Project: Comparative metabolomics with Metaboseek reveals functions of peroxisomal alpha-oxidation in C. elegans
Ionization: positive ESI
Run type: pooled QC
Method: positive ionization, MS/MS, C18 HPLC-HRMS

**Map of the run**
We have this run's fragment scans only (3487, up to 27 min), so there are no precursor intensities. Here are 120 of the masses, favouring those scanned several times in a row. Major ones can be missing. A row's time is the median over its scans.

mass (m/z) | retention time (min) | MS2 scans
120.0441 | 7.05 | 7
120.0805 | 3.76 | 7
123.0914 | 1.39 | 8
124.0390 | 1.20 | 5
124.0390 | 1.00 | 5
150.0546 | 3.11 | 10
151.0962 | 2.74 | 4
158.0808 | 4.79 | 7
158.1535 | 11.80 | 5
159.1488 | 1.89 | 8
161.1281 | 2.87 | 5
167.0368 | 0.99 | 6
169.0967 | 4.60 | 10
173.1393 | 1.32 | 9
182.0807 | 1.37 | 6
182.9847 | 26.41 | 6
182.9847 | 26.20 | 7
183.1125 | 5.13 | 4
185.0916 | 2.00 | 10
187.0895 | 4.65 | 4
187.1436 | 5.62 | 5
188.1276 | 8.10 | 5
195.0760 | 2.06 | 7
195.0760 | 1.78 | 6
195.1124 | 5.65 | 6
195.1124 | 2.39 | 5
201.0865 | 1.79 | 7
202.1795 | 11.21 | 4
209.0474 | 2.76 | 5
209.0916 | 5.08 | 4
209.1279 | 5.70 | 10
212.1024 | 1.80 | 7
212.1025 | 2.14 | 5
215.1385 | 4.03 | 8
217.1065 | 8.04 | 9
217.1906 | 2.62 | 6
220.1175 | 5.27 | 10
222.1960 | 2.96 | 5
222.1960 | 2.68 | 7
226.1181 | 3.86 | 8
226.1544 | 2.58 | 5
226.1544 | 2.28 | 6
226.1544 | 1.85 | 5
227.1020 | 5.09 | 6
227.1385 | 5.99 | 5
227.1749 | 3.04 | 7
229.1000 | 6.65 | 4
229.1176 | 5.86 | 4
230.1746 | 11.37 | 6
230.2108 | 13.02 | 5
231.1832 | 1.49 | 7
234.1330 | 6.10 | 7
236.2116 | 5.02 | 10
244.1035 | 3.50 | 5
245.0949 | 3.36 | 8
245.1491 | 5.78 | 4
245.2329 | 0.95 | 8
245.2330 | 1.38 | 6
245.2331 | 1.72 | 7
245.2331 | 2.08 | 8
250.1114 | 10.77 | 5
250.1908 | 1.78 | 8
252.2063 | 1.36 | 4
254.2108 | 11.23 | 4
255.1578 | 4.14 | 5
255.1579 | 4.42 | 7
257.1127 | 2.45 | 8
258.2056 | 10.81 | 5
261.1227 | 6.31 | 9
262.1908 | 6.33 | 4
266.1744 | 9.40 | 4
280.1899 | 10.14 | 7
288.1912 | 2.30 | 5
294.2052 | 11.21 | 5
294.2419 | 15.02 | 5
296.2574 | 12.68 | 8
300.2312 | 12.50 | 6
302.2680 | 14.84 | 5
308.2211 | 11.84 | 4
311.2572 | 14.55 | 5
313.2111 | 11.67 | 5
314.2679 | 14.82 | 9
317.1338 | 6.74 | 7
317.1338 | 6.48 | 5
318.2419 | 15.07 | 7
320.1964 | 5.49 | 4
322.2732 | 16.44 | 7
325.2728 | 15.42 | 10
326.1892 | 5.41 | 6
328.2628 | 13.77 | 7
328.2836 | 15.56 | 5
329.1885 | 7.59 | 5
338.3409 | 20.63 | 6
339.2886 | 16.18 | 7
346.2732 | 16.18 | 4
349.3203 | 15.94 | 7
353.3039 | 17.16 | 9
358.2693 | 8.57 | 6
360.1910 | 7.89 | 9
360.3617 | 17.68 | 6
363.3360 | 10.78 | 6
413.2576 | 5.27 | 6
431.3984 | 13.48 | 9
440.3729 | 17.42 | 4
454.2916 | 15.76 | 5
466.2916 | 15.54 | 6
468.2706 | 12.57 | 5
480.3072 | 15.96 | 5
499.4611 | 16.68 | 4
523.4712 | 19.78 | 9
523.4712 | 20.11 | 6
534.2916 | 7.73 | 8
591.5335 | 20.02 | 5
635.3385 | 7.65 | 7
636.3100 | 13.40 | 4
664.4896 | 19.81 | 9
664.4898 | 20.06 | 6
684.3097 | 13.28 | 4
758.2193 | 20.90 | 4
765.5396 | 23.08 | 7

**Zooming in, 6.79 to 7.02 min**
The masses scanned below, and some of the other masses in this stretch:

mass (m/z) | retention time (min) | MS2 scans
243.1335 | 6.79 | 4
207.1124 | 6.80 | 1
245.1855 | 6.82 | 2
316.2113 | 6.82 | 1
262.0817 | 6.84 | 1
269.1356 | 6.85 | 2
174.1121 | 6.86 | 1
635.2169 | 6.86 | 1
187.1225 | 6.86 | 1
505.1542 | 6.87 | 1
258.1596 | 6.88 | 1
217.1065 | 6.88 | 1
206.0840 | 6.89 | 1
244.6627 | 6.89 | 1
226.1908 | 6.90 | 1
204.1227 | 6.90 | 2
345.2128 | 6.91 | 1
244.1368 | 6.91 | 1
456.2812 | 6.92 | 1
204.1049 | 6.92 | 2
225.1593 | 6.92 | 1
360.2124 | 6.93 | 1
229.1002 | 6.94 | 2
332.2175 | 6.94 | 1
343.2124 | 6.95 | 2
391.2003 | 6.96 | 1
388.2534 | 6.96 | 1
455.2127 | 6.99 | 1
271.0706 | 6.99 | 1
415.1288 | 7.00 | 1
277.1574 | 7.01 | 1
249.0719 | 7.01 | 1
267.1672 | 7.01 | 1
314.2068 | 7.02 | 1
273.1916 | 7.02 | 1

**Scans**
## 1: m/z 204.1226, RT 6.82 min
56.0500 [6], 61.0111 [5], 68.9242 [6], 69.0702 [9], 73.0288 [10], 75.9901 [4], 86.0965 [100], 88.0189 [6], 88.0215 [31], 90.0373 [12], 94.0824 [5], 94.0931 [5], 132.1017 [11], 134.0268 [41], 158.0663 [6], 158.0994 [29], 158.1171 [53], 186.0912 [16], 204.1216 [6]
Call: Ion formula C9H18NO4+; adduct and structure open. Confidence 1.00. Likely class: Carboxylic acids and derivatives.
Annotated peaks: 204.1216 = precursor | 158.1171 = C8H16NO2+ (loss of CH2O2) | 132.1017 = C6H14NO2+ (loss of C3H4O2) | 86.0965 = C5H12N+ (loss of C4H6O4) | 73.0288 = C3H5O2+ (loss of C6H13NO2) | 69.0702 = C5H9+ (loss of C4H9NO4) | 56.0500 = C3H6N+ (loss of C6H12O4)

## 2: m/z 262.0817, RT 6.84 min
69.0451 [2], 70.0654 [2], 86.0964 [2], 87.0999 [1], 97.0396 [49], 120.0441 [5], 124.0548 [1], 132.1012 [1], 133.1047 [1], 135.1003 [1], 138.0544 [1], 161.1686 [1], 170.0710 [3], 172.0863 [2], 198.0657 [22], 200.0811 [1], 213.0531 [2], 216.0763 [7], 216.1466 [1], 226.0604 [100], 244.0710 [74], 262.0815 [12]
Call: Ion C12H12N3O4+, likely [M+H]+ of C12H11N3O4; structure open. Confidence 0.94. Likely class: Benzene and substituted derivatives.
Annotated peaks: 262.0815 = precursor | 244.0710 = C12H10N3O3+ (loss of H2O) | 226.0604 = C12H8N3O2+ (loss of 2 H2O) | 216.0763 = C11H10N3O2+ (loss of CH2O2) | 198.0657 = C11H8N3O+ (loss of CH2O2 + H2O) | 120.0441 = C7H6NO+ (loss of C5H6N2O3) | 97.0396 = C4H5N2O+ (loss of C8H7NO3)

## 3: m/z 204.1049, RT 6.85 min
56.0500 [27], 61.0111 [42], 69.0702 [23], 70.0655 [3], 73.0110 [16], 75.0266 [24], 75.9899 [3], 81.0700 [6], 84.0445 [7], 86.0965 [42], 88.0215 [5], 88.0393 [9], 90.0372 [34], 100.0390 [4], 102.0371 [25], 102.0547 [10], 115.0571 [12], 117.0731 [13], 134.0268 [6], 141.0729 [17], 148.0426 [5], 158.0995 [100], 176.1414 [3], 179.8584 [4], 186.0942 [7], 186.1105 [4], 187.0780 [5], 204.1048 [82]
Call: Ion C9H18NO2S+, likely [M+H]+ of C9H17NO2S; structure open. Confidence 0.89. Likely class: Carboxylic acids and derivatives.
Possible structures for C9H17NO2S [M+H]+ (probability): 0.38 2-(2-methylpropyl)-1,3-thiazinane-4-carboxylic acid, CC(C)CC1NC(C(=O)O)CCS1 | 0.16 2-butan-2-yl-1,3-thiazinane-4-carboxylic acid, CCC(C)C1NC(C(=O)O)CCS1 | 0.46 not listed
Annotated peaks: 204.1048 = precursor | 187.0780 = C9H15O2S+ (loss of NH3) | 186.0942 = C9H16NOS+ (loss of H2O) | 158.0995 = C8H16NS+ (loss of CH2O2) | 148.0426 = C5H10NO2S+ (loss of C4H8) | 141.0729 = C8H13S+ (loss of CH5NO2) | 134.0268 = C4H8NO2S+ (loss of C5H10) | 117.0731 = C6H13S+ (loss of C3H5NO2) | 115.0571 = C6H11S+ (loss of C3H7NO2) | 102.0547 = C4H8NO2+ (loss of C5H10S) | 102.0371 = C4H8NS+ (loss of C5H10O2) | 90.0372 = C3H8NS+ (loss of C6H10O2) | 88.0393 = C3H6NO2+ (loss of C6H12S) | 88.0215 = C3H6NS+ (loss of C6H12O2) | 86.0965 = C5H12N+ (loss of C4H6O2S) | 84.0445 = C4H6NO+ (loss of C5H12OS) | 81.0700 = C6H9+ (loss of C3H9NO2S) | 75.0266 = C3H7S+ (loss of C6H11NO2) | 73.0110 = C3H5S+ (loss of C6H13NO2) | 69.0702 = C5H9+ (loss of C4H9NO2S) | 61.0111 = C2H5S+ (loss of C7H13NO2) | 56.0500 = C3H6N+ (loss of C6H12O2S)

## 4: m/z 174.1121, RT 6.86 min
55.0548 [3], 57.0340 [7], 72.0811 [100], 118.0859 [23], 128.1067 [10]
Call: Ion C8H16NO3+, likely [M+H]+ of C8H15NO3; structure open. Confidence 0.99. Likely class: Carboxylic acids and derivatives.
Annotated peaks: 128.1067 = C7H14NO+ (loss of CH2O2) | 118.0859 = C5H12NO2+ (loss of C3H4O) | 72.0811 = C4H10N+ (loss of C4H6O3) | 57.0340 = C3H5O+ (loss of C5H11NO2)

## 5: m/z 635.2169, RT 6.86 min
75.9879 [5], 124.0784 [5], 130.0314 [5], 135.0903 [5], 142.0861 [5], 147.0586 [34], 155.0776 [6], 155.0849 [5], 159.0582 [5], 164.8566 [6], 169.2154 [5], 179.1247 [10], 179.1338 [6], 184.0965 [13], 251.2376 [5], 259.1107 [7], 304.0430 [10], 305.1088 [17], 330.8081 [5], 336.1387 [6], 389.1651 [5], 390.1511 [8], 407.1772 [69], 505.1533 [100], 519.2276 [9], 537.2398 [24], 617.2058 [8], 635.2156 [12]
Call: Mass differences fit H3PO4 to 537.2398. By mass alone: 142.0861 C7H12NO2+.

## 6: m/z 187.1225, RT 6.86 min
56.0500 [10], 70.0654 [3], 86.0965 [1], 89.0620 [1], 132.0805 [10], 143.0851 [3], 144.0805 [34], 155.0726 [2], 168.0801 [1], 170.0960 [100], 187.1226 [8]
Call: Ion C12H15N2+, likely [M+H]+ of C12H14N2; structure open. Confidence 0.94.
Annotated peaks: 187.1226 = precursor | 170.0960 = C12H12N+ (loss of NH3) | 144.0805 = C10H10N+ (loss of C2H5N) | 132.0805 = C9H10N+ (loss of C3H5N) | 56.0500 = C3H6N+ (loss of C9H9N)

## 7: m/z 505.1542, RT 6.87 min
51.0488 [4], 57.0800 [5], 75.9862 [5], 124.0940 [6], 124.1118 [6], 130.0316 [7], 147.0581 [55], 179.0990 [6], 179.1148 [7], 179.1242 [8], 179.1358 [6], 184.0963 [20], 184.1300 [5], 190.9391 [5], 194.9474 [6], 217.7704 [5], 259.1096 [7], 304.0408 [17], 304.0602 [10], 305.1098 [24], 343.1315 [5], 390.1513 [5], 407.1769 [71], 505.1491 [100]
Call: Mass differences fit H3PO4 to 407.1769. By mass alone: 124.1118 C8H14N+.

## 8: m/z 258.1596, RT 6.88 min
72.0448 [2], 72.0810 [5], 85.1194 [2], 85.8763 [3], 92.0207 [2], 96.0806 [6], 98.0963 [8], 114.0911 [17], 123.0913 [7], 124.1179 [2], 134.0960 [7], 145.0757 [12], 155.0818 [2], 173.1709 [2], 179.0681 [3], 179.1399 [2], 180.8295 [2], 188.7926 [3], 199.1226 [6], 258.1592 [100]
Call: Ion C15H20N3O+, likely [M+H]+ of C15H19N3O; structure open. Confidence 0.77.
Possible structures for C15H19N3O [M+H]+ (probability): 0.11 N-[4-(5-phenylimidazol-1-yl)butyl]acetamide, CC(=O)NCCCCn1cncc1-c1ccccc1 | 0.89 not listed
Annotated peaks: 258.1592 = precursor | 199.1226 = C13H15N2+ (loss of C2H5NO) | 145.0757 = C9H9N2+ (loss of C6H11NO) | 134.0960 = C9H12N+ (loss of C6H8N2O) | 123.0913 = C7H11N2+ (loss of C8H9NO) | 114.0911 = C6H12NO+ (loss of C9H8N2) | 98.0963 = C6H12N+ (loss of C9H8N2O) | 96.0806 = C6H10N+ (loss of C9H10N2O) | 72.0810 = C4H10N+ (loss of C11H10N2O) | 72.0448 = C3H6NO+ (loss of C12H14N2)

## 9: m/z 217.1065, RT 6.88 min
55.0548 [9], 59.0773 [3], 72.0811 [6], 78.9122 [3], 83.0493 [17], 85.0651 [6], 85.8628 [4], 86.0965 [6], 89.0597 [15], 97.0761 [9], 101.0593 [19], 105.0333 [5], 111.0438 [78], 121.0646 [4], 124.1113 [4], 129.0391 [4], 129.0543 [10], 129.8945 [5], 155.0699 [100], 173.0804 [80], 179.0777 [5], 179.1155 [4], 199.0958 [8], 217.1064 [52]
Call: Tentatively Lactone G (AA-DEG), O=C1CCCCC(=O)OCCOCCO1 or a related isomer (C10H16O5, [M+H]+). Confidence 0.60.
Possible structures for C10H16O5 [M+H]+ (probability): 0.30 Lactone G (AA-DEG), O=C1CCCCC(=O)OCCOCCO1 | 0.70 not listed
Annotated peaks: 217.1064 = precursor | 199.0958 = C10H15O4+ (loss of H2O) | 173.0804 = C8H13O4+ (loss of C2H4O) | 155.0699 = C8H11O3+ (loss of C2H6O2) | 129.0543 = C6H9O3+ (loss of C4H8O2) | 121.0646 = C8H9O+ | 111.0438 = C6H7O2+ (loss of C4H10O3) | 105.0333 = C7H5O+ | 101.0593 = C5H9O2+ (loss of C5H8O3) | 89.0597 = C4H9O2+ (loss of C6H8O3) | 85.0651 = C5H9O+ (loss of C5H8O4) | 83.0493 = C5H7O+ (loss of C5H10O4) | 55.0548 = C4H7+ (loss of C6H10O5)

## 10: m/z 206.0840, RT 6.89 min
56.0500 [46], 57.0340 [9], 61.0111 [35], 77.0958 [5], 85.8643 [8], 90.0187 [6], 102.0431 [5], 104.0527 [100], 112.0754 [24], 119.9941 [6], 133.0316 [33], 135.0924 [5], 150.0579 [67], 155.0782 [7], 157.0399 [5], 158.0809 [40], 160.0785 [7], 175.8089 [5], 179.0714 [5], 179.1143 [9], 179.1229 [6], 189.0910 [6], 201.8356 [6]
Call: Level 2: C8H15NO3S | [M+H]+ | CCC(=O)NC(CCSC)C(=O)O Regioisomers cannot be ruled out by MS2.
Annotated peaks: 160.0785 = C7H14NOS+ (loss of CH2O2) | 158.0809 = C7H12NO3+ (loss of CH4S) | 150.0579 = C5H12NO2S+ (piece *NC(CCSC)C(=O)O) | 133.0316 = C5H9O2S+ (piece *C(CCSC)C(=O)O) | 112.0754 = C6H10NO+ (loss of C2H6O2S) | 104.0527 = C4H10NS+ (loss of C4H6O3) | 61.0111 = C2H5S+ (loss of C6H11NO3) | 57.0340 = C3H5O+ (loss of C5H11NO2S) | 56.0500 = C3H6N+ (loss of C5H10O3S)

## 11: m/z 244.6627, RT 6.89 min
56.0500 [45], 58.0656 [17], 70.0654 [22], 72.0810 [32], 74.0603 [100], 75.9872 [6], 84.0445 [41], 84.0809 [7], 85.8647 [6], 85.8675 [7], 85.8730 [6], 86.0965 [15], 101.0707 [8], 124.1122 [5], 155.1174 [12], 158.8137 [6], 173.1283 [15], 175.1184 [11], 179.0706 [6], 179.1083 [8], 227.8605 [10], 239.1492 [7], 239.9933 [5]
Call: Unknown.

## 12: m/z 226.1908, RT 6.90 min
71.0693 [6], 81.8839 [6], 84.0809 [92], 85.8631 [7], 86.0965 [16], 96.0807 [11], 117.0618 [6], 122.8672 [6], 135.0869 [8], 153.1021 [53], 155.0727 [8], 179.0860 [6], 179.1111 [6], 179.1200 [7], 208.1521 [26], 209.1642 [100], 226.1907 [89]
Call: Ion C12H24N3O+, likely [M+H]+ of C12H23N3O; structure open. Confidence 0.82.
Annotated peaks: 226.1907 = precursor | 209.1642 = C12H21N2O+ (loss of NH3) | 153.1021 = C8H13N2O+ (loss of C4H11N) | 96.0807 = C6H10N+ (loss of C6H14N2O) | 86.0965 = C5H12N+ (loss of C7H12N2O) | 84.0809 = C5H10N+ (loss of C7H14N2O)

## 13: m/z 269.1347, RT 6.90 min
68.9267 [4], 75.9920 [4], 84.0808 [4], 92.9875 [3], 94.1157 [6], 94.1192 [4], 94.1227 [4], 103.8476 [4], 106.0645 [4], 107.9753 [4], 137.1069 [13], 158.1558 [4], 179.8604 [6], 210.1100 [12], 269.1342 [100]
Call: No annotation.

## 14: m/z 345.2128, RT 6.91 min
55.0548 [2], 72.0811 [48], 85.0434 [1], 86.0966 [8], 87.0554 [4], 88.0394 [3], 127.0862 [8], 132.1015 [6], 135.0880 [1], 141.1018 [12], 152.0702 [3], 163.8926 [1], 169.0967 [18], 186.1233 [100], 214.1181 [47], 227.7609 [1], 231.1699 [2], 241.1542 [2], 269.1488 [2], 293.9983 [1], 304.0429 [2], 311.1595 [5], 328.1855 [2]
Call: Ion C15H29N4O5+, likely [M+H]+ of C15H28N4O5; structure open. Confidence 0.97.
Possible structures for C15H28N4O5 [M+H]+ (probability): 0.11 Asn-Val-Ile, CCC(C)C(NC(=O)C(NC(=O)C(N)CC(N)=O)C(C)C)C(=O)O | 0.05 Asn-Val-Leu, CC(C)CC(NC(=O)C(NC(=O)C(N)CC(N)=O)C(C)C)C(=O)O | 0.84 not listed
Annotated peaks: 214.1181 = C9H16N3O3+ (loss of C6H13NO2) | 186.1233 = C8H16N3O2+ (loss of C7H13NO3) | 169.0967 = C8H13N2O2+ (loss of C7H16N2O3) | 141.1018 = C7H13N2O+ | 132.1015 = C6H14NO2+ | 127.0862 = C6H11N2O+ | 87.0554 = C3H7N2O+ | 86.0966 = C5H12N+ | 72.0811 = C4H10N+

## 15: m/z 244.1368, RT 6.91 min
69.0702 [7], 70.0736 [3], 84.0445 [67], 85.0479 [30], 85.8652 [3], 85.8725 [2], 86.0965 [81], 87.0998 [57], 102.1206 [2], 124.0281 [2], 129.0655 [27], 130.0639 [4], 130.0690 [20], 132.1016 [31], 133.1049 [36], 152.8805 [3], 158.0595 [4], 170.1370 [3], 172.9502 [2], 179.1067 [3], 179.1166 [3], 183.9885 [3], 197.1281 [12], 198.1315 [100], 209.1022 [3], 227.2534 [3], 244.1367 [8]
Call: Ion formula C11H19N2O4+; adduct and structure open. The selected precursor is its M+1 isotope peak.

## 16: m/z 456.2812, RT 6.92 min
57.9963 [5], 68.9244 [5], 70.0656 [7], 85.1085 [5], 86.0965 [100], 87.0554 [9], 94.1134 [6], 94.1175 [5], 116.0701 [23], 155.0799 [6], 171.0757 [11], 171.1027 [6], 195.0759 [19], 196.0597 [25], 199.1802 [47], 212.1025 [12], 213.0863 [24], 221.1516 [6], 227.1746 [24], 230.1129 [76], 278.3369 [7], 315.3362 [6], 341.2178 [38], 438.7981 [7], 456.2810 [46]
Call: Ion C21H38N5O6+, likely [M+H]+ of C21H37N5O6; structure open. Confidence 0.99.
Annotated peaks: 456.2810 = precursor | 341.2178 = C16H29N4O4+ (loss of C5H9NO2) | 230.1129 = C9H16N3O4+ | 227.1746 = C12H23N2O2+ | 213.0863 = C9H13N2O4+ | 212.1025 = C9H14N3O3+ | 199.1802 = C11H23N2O+ | 196.0597 = C9H10NO4+ | 195.0759 = C9H11N2O3+ | 171.0757 = C7H11N2O3+ | 116.0701 = C5H10NO2+ | 87.0554 = C3H7N2O+ | 86.0965 = C5H12N+ | 70.0656 = C4H8N+

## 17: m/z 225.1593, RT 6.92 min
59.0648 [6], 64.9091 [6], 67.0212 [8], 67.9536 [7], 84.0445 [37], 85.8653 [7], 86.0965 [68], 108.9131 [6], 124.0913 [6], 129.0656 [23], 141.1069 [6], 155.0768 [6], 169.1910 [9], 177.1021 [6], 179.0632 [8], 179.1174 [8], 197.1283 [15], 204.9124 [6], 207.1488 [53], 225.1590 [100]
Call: Ion formula C12H21N2O2+; adduct and structure open. Confidence 0.98.
Annotated peaks: 225.1590 = precursor | 207.1488 = C12H19N2O+ (loss of H2O) | 197.1283 = C10H17N2O2+ (loss of C2H4) | 179.1174 = C10H15N2O+ (loss of C2H6O) | 177.1021 = C10H13N2O+ | 129.0656 = C5H9N2O2+ (loss of C7H12) | 86.0965 = C5H12N+ (loss of C7H9NO2) | 84.0445 = C4H6NO+ (loss of C8H15NO)

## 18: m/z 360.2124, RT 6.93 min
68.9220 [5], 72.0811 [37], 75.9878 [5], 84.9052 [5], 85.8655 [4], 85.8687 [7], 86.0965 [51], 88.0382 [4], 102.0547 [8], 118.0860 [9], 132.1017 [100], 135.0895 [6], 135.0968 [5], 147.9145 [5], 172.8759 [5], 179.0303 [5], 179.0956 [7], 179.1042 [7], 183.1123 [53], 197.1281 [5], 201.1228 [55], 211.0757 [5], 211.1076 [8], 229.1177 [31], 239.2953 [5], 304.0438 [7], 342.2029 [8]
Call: Tentatively Glu-Val-Leu, CC(C)CC(NC(=O)C(NC(=O)C(N)CCC(=O)O)C(C)C)C(=O)O or a related isomer (C16H29N3O6, [M+H]+). Confidence 0.52.
Possible structures for C16H29N3O6 [M+H]+ (probability): 0.36 Glu-Val-Leu, CC(C)CC(NC(=O)C(NC(=O)C(N)CCC(=O)O)C(C)C)C(=O)O | 0.05 Glu-Val-Ile, CCC(C)C(NC(=O)C(NC(=O)C(N)CCC(=O)O)C(C)C)C(=O)O | 0.59 not listed
Annotated peaks: 229.1177 = C10H17N2O4+ (loss of C6H13NO2) | 211.1076 = C10H15N2O3+ (loss of C6H15NO3) | 201.1228 = C9H17N2O3+ (loss of C7H13NO3) | 197.1281 = C10H17N2O2+ (loss of C6H13NO4) | 183.1123 = C9H15N2O2+ (loss of C7H15NO4) | 179.0303 = C4H7N2O6+ (loss of C12H23N) | 132.1017 = C6H14NO2+ | 118.0860 = C5H12NO2+ | 102.0547 = C4H8NO2+ | 88.0382 = C3H6NO2+ | 86.0965 = C5H12N+ | 72.0811 = C4H10N+

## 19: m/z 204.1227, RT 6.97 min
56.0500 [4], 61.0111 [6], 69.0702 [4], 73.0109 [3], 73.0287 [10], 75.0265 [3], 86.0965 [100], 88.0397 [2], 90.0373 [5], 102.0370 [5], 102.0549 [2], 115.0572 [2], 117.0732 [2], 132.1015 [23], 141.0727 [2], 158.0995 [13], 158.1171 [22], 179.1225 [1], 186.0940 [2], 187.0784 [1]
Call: Ion formula C9H18NO4+; adduct and structure open. Confidence 1.00. Likely class: Carboxylic acids and derivatives.
Annotated peaks: 158.1171 = C8H16NO2+ (loss of CH2O2) | 132.1015 = C6H14NO2+ (loss of C3H4O2) | 86.0965 = C5H12N+ (loss of C4H6O4) | 73.0287 = C3H5O2+ (loss of C6H13NO2)

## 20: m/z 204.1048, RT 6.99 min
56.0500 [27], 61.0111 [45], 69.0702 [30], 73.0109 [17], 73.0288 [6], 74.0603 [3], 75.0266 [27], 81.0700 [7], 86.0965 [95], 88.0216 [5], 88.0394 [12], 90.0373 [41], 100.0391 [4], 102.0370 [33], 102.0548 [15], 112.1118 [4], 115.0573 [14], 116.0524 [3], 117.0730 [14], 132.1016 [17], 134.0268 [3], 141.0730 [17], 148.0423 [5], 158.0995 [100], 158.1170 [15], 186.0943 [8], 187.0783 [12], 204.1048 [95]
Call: Ion C9H18NO2S+, likely [M+H]+ of C9H17NO2S; structure open. Confidence 0.89. Likely class: Carboxylic acids and derivatives.
Possible structures for C9H17NO2S [M+H]+ (probability): 0.38 2-(2-methylpropyl)-1,3-thiazinane-4-carboxylic acid, CC(C)CC1NC(C(=O)O)CCS1 | 0.16 2-butan-2-yl-1,3-thiazinane-4-carboxylic acid, CCC(C)C1NC(C(=O)O)CCS1 | 0.46 not listed
Annotated peaks: 204.1048 = precursor | 187.0783 = C9H15O2S+ (loss of NH3) | 186.0943 = C9H16NOS+ (loss of H2O) | 158.1170 = C8H16NO2+ (loss of CH2S) | 158.0995 = C8H16NS+ (loss of CH2O2) | 148.0423 = C5H10NO2S+ (loss of C4H8) | 141.0730 = C8H13S+ (loss of CH5NO2) | 132.1016 = C6H14NO2+ (loss of C3H4S) | 117.0730 = C6H13S+ (loss of C3H5NO2) | 115.0573 = C6H11S+ (loss of C3H7NO2) | 102.0548 = C4H8NO2+ (loss of C5H10S) | 102.0370 = C4H8NS+ (loss of C5H10O2) | 90.0373 = C3H8NS+ (loss of C6H10O2) | 88.0394 = C3H6NO2+ (loss of C6H12S) | 88.0216 = C3H6NS+ (loss of C6H12O2) | 86.0965 = C5H12N+ (loss of C4H6O2S) | 81.0700 = C6H9+ (loss of C3H9NO2S) | 75.0266 = C3H7S+ (loss of C6H11NO2) | 73.0288 = C3H5O2+ (loss of C6H13NS) | 73.0109 = C3H5S+ (loss of C6H13NO2) | 69.0702 = C5H9+ (loss of C4H9NO2S) | 61.0111 = C2H5S+ (loss of C7H13NO2) | 56.0500 = C3H6N+ (loss of C6H12O2S)

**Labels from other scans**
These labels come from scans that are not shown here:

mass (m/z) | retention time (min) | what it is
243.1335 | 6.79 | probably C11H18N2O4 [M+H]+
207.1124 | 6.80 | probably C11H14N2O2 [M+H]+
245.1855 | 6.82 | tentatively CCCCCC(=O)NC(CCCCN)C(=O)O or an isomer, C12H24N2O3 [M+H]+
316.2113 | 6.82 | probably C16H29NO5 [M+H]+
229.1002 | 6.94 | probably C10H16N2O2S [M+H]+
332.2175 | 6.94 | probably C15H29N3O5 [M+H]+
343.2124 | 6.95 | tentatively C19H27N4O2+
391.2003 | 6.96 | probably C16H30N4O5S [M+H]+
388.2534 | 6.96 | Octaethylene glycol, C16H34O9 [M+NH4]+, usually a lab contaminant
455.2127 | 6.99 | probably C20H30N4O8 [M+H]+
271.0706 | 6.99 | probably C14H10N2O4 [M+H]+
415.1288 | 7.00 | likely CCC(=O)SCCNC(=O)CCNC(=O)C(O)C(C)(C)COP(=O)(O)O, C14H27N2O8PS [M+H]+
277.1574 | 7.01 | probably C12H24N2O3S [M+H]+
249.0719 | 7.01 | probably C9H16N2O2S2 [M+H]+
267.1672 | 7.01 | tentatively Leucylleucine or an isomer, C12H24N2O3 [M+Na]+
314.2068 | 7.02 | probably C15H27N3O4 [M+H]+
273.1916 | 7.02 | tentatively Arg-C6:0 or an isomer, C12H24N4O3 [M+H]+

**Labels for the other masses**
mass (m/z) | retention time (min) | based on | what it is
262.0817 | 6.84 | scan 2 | probably C12H11N3O4 [M+H]+
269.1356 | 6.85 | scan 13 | no label
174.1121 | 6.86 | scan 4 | probably C8H15NO3 [M+H]+
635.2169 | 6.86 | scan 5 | no label
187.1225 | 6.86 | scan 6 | probably C12H14N2 [M+H]+
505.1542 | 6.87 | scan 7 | no label
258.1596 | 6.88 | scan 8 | probably C15H19N3O [M+H]+
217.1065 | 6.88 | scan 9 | tentatively Lactone G (AA-DEG) or an isomer, C10H16O5 [M+H]+, usually a lab contaminant
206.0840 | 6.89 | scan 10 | putatively CCC(=O)NC(CCSC)C(=O)O, C8H15NO3S [M+H]+
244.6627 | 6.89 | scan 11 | no label
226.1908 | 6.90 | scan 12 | probably C12H23N3O [M+H]+
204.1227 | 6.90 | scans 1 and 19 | C9H18NO4+
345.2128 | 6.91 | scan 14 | probably C15H28N4O5 [M+H]+
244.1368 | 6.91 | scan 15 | perhaps an isotope peak of C11H19N2O4+
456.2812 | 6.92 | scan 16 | probably C21H37N5O6 [M+H]+
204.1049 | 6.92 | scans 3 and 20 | probably C9H17NO2S [M+H]+
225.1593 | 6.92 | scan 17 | C12H21N2O2+
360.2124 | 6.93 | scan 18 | tentatively Glu-Val-Leu or an isomer, C16H29N3O6 [M+H]+